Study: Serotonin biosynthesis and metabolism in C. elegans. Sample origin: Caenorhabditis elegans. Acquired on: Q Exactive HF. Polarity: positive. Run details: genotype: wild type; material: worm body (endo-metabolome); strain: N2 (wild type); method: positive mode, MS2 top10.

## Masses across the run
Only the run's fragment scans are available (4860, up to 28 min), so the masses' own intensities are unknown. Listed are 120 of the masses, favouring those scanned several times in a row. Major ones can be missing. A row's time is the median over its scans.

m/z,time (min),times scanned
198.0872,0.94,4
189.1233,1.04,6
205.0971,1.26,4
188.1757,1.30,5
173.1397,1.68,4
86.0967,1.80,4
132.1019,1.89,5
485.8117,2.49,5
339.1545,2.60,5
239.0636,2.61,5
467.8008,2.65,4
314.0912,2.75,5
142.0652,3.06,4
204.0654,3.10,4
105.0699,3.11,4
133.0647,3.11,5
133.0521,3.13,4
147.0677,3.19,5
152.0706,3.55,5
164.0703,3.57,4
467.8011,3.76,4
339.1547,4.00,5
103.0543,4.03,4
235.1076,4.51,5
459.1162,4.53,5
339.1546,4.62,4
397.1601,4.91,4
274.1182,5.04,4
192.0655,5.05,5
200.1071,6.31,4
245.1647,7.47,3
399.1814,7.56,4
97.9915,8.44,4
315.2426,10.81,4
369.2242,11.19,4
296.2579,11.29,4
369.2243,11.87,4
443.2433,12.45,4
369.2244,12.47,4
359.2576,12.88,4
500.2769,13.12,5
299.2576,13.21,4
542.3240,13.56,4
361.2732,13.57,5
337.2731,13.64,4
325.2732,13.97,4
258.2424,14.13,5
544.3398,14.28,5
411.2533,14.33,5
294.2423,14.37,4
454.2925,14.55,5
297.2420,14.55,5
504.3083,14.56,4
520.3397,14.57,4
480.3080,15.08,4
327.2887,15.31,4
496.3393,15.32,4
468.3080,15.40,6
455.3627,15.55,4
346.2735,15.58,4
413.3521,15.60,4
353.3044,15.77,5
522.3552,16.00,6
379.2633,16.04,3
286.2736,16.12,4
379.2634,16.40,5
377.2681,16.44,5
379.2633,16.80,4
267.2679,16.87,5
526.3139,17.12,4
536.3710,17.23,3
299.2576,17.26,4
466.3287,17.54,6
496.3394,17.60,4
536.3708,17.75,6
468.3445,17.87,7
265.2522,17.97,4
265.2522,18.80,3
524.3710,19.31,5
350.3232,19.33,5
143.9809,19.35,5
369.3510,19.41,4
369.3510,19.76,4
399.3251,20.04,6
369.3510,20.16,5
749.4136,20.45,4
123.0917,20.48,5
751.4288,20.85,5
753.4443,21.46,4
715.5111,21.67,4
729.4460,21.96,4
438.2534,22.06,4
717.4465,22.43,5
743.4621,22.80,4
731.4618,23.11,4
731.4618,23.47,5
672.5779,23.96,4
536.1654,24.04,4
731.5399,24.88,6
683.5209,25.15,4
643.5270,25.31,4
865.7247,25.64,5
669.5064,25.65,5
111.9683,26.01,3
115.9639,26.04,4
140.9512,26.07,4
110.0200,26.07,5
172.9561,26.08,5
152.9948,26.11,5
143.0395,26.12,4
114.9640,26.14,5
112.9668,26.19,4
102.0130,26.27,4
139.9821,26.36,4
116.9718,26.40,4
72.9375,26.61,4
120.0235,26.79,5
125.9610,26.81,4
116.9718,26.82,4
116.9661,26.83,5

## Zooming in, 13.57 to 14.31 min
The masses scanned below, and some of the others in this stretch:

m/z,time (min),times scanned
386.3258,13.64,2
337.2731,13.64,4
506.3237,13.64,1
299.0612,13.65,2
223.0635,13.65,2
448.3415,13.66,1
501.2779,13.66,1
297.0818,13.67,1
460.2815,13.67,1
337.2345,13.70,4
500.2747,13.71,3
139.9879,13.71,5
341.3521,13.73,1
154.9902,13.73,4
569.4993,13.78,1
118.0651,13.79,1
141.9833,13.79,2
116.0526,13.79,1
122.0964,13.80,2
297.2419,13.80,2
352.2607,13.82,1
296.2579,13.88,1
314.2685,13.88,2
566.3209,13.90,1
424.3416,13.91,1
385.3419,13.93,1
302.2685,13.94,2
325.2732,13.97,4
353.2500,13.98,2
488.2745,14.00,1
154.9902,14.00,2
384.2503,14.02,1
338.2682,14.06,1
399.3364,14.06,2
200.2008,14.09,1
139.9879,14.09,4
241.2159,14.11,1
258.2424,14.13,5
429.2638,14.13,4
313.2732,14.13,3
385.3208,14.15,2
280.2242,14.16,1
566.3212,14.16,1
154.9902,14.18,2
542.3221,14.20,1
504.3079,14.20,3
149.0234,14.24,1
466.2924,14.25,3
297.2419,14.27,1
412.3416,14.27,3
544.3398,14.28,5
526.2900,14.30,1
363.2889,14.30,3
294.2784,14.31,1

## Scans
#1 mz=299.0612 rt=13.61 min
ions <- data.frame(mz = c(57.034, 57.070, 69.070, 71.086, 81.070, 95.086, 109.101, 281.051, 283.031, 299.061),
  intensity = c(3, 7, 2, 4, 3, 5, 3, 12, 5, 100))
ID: Neutral losses: H2O to 281.051. Small ions: 95.086 C7H11+, 81.070 C6H9+, 71.086 C5H11+, 57.070 C4H9+, 57.034 C3H5O+. Formula: undetermined. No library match.

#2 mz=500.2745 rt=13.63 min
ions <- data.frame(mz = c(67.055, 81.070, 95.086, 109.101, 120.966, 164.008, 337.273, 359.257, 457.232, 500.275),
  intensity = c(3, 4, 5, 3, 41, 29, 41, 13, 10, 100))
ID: Neutral losses: C2H8NO4P to 359.257. Fragment formulas: 457.232 C21H39NaO7P+, 359.257 C21H36NaO3+, 337.273 C21H37O3+, 164.008 C2H8NNaO4P+, 95.086 C7H11+, 81.070 C6H9+. Ion formula C23H44NNaO7P+; adduct and structure open. Class: Glycerophospholipids.

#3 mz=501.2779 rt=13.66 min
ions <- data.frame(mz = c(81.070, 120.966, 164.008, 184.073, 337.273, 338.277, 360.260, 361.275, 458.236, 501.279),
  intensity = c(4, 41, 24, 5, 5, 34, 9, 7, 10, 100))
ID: Neutral losses: C2H8NO4P to 360.260. Ion formula C23H44NNaO7P+; adduct and structure open. The selected precursor is its M+1 isotope peak.

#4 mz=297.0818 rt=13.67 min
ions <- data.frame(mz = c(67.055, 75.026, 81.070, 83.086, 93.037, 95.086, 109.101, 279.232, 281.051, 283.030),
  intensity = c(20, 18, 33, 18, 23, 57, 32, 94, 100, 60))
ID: Small ions: 95.086 C7H11+, 83.086 C6H11+, 81.070 C6H9+, 67.055 C5H7+. Formula: undetermined. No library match.

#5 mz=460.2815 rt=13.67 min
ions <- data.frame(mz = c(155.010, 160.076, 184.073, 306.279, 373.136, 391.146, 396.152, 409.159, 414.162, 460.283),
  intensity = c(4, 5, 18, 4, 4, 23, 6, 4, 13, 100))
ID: Formula: undetermined. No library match.

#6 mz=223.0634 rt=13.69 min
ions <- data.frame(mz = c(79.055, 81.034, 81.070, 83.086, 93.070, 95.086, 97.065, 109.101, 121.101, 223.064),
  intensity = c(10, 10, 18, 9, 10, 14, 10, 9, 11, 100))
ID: Small ions: 97.065 C6H9O+, 95.086 C7H11+, 93.070 C7H9+, 81.070 C6H9+, 79.055 C6H7+. Formula: undetermined. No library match.

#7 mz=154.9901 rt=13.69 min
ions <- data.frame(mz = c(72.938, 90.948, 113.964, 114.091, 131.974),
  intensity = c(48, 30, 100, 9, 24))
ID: Reads as inorganic or metal-containing ion.

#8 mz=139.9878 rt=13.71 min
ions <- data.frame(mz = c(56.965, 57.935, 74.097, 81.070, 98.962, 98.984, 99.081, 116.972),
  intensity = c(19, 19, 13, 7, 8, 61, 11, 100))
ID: Reads as inorganic or metal-containing ion.

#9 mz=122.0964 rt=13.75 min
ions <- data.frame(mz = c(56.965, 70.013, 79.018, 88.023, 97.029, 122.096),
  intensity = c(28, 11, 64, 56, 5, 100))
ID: Ion formula probably C8H12N+. The call may need more than this one scan. Some main peaks are unassigned, so the spectrum may be mixed.

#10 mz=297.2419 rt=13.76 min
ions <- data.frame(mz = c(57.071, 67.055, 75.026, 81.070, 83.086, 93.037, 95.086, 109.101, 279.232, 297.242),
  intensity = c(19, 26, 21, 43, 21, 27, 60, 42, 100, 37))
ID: Neutral losses: H2O to 279.232. Fragment formulas: 279.232 C18H31O2+, 109.101 C8H13+, 95.086 C7H11+, 83.086 C6H11+, 81.070 C6H9+, 67.055 C5H7+. Tentatively the lipid FA 18:2;O (C18H32O3, [M+H]+).

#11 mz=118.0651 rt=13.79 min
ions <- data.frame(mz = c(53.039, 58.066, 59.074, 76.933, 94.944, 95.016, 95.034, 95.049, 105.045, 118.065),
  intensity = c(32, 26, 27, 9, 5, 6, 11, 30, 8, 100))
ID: Ion formula C8H8N+; adduct and structure open.

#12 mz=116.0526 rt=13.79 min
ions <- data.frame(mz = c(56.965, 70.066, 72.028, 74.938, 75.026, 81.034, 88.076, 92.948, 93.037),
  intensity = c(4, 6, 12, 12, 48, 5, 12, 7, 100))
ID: Likely aluminium adduct ion: AlC3H9N2O+.

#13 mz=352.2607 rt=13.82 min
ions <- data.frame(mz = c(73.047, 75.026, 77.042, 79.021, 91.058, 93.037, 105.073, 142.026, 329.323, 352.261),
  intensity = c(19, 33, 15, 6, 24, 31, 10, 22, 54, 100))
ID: Formula: undetermined. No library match.

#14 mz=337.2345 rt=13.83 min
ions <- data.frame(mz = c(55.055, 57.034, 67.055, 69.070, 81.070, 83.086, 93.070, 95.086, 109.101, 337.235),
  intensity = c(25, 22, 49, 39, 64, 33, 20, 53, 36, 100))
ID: Fragment formulas: 95.086 C7H11+, 81.070 C6H9+. Ion formula probably C18H34NaO4+.

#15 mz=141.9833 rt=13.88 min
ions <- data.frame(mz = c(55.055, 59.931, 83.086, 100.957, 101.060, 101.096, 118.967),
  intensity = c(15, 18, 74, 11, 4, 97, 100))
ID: Reads as inorganic or metal-containing ion.

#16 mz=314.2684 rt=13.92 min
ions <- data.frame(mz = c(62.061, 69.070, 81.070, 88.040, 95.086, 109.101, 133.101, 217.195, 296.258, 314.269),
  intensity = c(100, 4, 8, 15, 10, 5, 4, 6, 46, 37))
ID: Appears at about the same time as scan 10, and together they fit one molecule, C18H32O3, as [M+H]+ there and [M+NH4]+ here. That would make the ion C18H36NO3+.

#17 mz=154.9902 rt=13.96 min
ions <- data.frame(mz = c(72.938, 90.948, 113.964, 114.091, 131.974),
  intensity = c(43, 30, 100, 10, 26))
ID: Reads as inorganic or metal-containing ion.

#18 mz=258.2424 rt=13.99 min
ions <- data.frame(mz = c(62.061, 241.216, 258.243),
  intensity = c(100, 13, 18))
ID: Fragment formulas: 241.216 C15H29O2+, 62.061 C2H8NO+. N-acylethanolamine; NAE 13:0; C15H31NO2; [M+H]+. Branching and the place of the chain on the backbone are not determined.

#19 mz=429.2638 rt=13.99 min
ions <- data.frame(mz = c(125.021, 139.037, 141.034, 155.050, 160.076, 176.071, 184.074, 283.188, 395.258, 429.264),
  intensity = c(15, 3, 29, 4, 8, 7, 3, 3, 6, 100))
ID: Formula: undetermined. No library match.

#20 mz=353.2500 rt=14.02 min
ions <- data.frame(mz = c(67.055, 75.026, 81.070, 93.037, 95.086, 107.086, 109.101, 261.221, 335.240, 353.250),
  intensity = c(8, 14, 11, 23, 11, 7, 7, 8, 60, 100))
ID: Neutral losses: H2O to 335.240. Ranked ion formulas (unconfirmed): C21H37O2S+ 0.90. If C21H37O2S+: assigned ions: 335.240 C21H35OS+, 95.086 C7H11+, 93.037 C3H9OS+, 81.070 C6H9+, 75.026 C3H7S+, 67.055 C5H7+. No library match.

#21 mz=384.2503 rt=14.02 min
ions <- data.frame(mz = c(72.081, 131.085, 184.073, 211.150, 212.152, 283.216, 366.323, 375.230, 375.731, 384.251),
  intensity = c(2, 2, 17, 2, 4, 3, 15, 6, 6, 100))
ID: Small ions: 131.085 C10H11+, 72.081 C4H10N+. Formula: undetermined. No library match.

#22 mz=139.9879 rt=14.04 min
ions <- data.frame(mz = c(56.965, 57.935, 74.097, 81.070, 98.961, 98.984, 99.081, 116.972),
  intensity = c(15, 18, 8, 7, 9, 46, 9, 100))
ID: Reads as inorganic or metal-containing ion.

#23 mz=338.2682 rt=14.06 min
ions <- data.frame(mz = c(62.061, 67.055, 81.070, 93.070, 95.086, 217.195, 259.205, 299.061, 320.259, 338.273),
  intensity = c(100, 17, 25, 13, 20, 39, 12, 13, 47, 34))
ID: Neutral losses: H2O to 320.259. Assigned product ions: 320.259 C20H34NO2+, 217.195 C16H25+, 81.070 C6H9+, 62.061 C2H8NO+. Tentatively the lipid NAE 18:3;O (C20H35NO3, [M+H]+).

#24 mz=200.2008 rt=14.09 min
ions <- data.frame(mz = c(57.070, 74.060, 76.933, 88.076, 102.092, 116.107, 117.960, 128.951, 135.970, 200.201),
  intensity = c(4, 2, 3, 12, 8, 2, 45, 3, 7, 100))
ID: Fragments: 116.107 C6H14NO+, 102.092 C5H12NO+, 88.076 C4H10NO+, 74.060 C3H8NO+, 57.070 C4H9+. Ion formula C12H26NO+; adduct and structure open.

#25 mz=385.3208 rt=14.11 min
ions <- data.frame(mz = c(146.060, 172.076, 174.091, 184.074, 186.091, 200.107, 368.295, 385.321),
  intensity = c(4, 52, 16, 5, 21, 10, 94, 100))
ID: Peaks explained: 368.295 C25H38NO+, 172.076 C11H10NO+. Ion formula C25H41N2O+; adduct and structure open.
Structure candidates for C25H40N2O [M+H]+, most likely first:
- CCCCCCCCCCCCCCC1NCCc2c1[nH]c1ccc(O)cc21 (in silico), p=8%
- CCCCCCCCCCCCC=CCNCCc1c[nH]c2ccc(O)cc12 (in silico), p=4%
- other, p=88%

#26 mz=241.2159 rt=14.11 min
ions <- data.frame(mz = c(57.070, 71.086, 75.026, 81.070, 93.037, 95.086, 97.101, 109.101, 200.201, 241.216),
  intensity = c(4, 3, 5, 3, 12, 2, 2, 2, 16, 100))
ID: Comes out with scan 18, and together they fit one molecule, C15H31NO2, as [M+H]+ there and [M+H-NH3]+ here. That would make the ion C15H29O2+.

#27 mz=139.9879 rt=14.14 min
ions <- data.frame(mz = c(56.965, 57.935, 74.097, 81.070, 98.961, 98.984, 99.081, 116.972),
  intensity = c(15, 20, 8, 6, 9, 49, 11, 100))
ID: Reads as inorganic or metal-containing ion.

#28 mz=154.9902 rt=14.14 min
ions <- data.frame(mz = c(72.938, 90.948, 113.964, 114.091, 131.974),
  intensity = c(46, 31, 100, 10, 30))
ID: Reads as inorganic or metal-containing ion.

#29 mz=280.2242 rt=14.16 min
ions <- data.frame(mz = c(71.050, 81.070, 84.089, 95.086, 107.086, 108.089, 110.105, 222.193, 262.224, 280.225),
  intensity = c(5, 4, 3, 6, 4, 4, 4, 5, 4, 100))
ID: Comes out with scan 18, and together they fit one molecule, C15H31NO2, as [M+H]+ there and [M+Na]+ here. So this ion is probably C15H31NNaO2+.

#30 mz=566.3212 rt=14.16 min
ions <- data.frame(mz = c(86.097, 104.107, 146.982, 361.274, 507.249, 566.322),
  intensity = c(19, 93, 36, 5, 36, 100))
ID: Neutral losses: C3H9N to 507.249. Fragment formulas: 507.249 C25H41NaO7P+, 146.982 C2H5NaO4P+, 104.107 C5H14NO+. Tentatively the lipid LPC 20:4 (C28H50NO7P, [M+Na]+).

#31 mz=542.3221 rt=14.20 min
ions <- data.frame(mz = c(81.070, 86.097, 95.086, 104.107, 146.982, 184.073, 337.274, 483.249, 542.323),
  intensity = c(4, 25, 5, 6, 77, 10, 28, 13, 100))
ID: Assigned product ions: 483.249 C23H41NaO7P+, 337.274 C21H37O3+, 146.982 C2H5NaO4P+, 104.107 C5H14NO+, 95.086 C7H11+, 86.097 C5H12N+. C26H50NNaO7P+; most likely C26H50NO7P as [M+Na]+. No structure assigned. Class: Glycerophospholipids.

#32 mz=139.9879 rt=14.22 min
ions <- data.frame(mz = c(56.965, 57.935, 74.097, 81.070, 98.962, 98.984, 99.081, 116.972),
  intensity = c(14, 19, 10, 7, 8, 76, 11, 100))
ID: Reads as inorganic or metal-containing ion.

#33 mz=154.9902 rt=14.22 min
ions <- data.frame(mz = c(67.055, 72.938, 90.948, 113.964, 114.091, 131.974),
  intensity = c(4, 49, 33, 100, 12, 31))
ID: Reads as inorganic or metal-containing ion.

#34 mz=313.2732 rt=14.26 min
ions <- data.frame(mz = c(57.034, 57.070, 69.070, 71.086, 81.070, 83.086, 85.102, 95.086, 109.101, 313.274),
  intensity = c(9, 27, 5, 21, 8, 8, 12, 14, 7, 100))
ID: Peaks explained: 95.086 C7H11+, 71.086 C5H11+, 57.070 C4H9+. Ion formula C19H37O3+; adduct and structure open. Class: Glycerolipids.

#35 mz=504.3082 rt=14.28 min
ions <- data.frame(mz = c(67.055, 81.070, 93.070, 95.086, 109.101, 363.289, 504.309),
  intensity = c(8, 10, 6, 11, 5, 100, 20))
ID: Assigned ions: 363.289 C23H39O3+, 95.086 C7H11+, 81.070 C6H9+. Lipid: LPE 20:3 (C25H46NO7P, [M+H]+). Double-bond position and branching are not determined.

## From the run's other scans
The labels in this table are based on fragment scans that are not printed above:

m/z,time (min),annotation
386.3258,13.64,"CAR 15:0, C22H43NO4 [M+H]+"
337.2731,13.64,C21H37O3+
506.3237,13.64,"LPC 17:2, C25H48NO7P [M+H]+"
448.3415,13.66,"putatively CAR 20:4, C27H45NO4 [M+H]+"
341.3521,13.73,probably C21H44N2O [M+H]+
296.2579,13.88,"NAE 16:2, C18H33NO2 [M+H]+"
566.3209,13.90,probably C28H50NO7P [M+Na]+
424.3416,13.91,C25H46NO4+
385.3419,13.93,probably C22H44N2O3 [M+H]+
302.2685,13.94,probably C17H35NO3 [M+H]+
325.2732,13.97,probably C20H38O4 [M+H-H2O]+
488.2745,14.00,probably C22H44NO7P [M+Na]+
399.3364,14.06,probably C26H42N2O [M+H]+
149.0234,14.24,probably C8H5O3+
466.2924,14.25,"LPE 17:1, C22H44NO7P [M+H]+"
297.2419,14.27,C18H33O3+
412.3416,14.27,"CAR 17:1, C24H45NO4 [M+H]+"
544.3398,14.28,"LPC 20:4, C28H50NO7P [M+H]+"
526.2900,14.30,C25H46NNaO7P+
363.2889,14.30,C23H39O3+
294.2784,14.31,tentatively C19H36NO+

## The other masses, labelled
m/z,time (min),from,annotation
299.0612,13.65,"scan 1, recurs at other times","unknown (perhaps background, or a peak's tail)"
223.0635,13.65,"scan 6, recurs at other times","unknown (perhaps background, or a peak's tail)"
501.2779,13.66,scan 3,perhaps an isotope peak of C23H44NNaO7P+
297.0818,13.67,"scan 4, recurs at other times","unknown (perhaps background, or a peak's tail)"
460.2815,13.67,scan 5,unknown
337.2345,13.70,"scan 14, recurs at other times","tentatively C18H34NaO4+ (perhaps background, or a peak's tail)"
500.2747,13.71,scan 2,C23H44NNaO7P+
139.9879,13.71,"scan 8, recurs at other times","probably an inorganic or metal-containing ion (perhaps background, or a peak's tail)"
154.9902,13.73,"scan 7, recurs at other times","probably an inorganic or metal-containing ion (perhaps background, or a peak's tail)"
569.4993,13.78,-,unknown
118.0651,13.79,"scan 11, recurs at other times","probably C8H8N+ (perhaps background, or a peak's tail)"
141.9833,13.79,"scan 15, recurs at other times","probably an inorganic or metal-containing ion (perhaps background, or a peak's tail)"
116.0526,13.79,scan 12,probably an aluminium adduct ion
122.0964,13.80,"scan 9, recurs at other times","tentatively C8H12N+ (the spectrum may be mixed) (perhaps background, or a peak's tail)"
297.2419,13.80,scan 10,"tentatively FA 18:2;O, C18H32O3 [M+H]+"
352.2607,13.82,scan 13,unknown
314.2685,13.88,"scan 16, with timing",probably [M+NH4]+ of the molecule that gives 297.2419 (tentatively FA 18:2;O)
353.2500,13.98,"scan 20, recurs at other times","unknown (perhaps background, or a peak's tail)"
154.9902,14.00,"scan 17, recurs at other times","probably an inorganic or metal-containing ion (perhaps background, or a peak's tail)"
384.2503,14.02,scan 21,unknown
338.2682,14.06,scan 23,"tentatively NAE 18:3;O, C20H35NO3 [M+H]+"
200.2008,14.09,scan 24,probably C12H26NO+
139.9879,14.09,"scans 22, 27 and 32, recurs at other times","probably an inorganic or metal-containing ion (perhaps background, or a peak's tail)"
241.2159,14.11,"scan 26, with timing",probably [M+H-NH3]+ of the molecule that gives 258.2424 (NAE 13:0)
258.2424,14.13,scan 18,"NAE 13:0, C15H31NO2 [M+H]+"
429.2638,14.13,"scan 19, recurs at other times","unknown (perhaps background, or a peak's tail)"
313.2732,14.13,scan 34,C19H37O3+
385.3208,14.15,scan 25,C25H41N2O+
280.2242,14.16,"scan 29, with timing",probably [M+Na]+ of the molecule that gives 258.2424 (NAE 13:0)
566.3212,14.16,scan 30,"tentatively LPC 20:4, C28H50NO7P [M+Na]+"
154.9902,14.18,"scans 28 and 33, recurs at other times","probably an inorganic or metal-containing ion (perhaps background, or a peak's tail)"
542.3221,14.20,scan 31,probably C26H50NO7P [M+Na]+
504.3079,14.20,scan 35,"LPE 20:3, C25H46NO7P [M+H]+"

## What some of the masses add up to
- At 13.80 min, 2 masses probably come from one molecule, tentatively FA 18:2;O (C18H32O3): 297.2419 [M+H]+ and 314.2685 [M+NH4]+.
- At 14.13 min, 3 masses probably come from one molecule, NAE 13:0 (C15H31NO2): 258.2424 [M+H]+, 280.2242 [M+Na]+ and 241.2159 [M+H-NH3]+.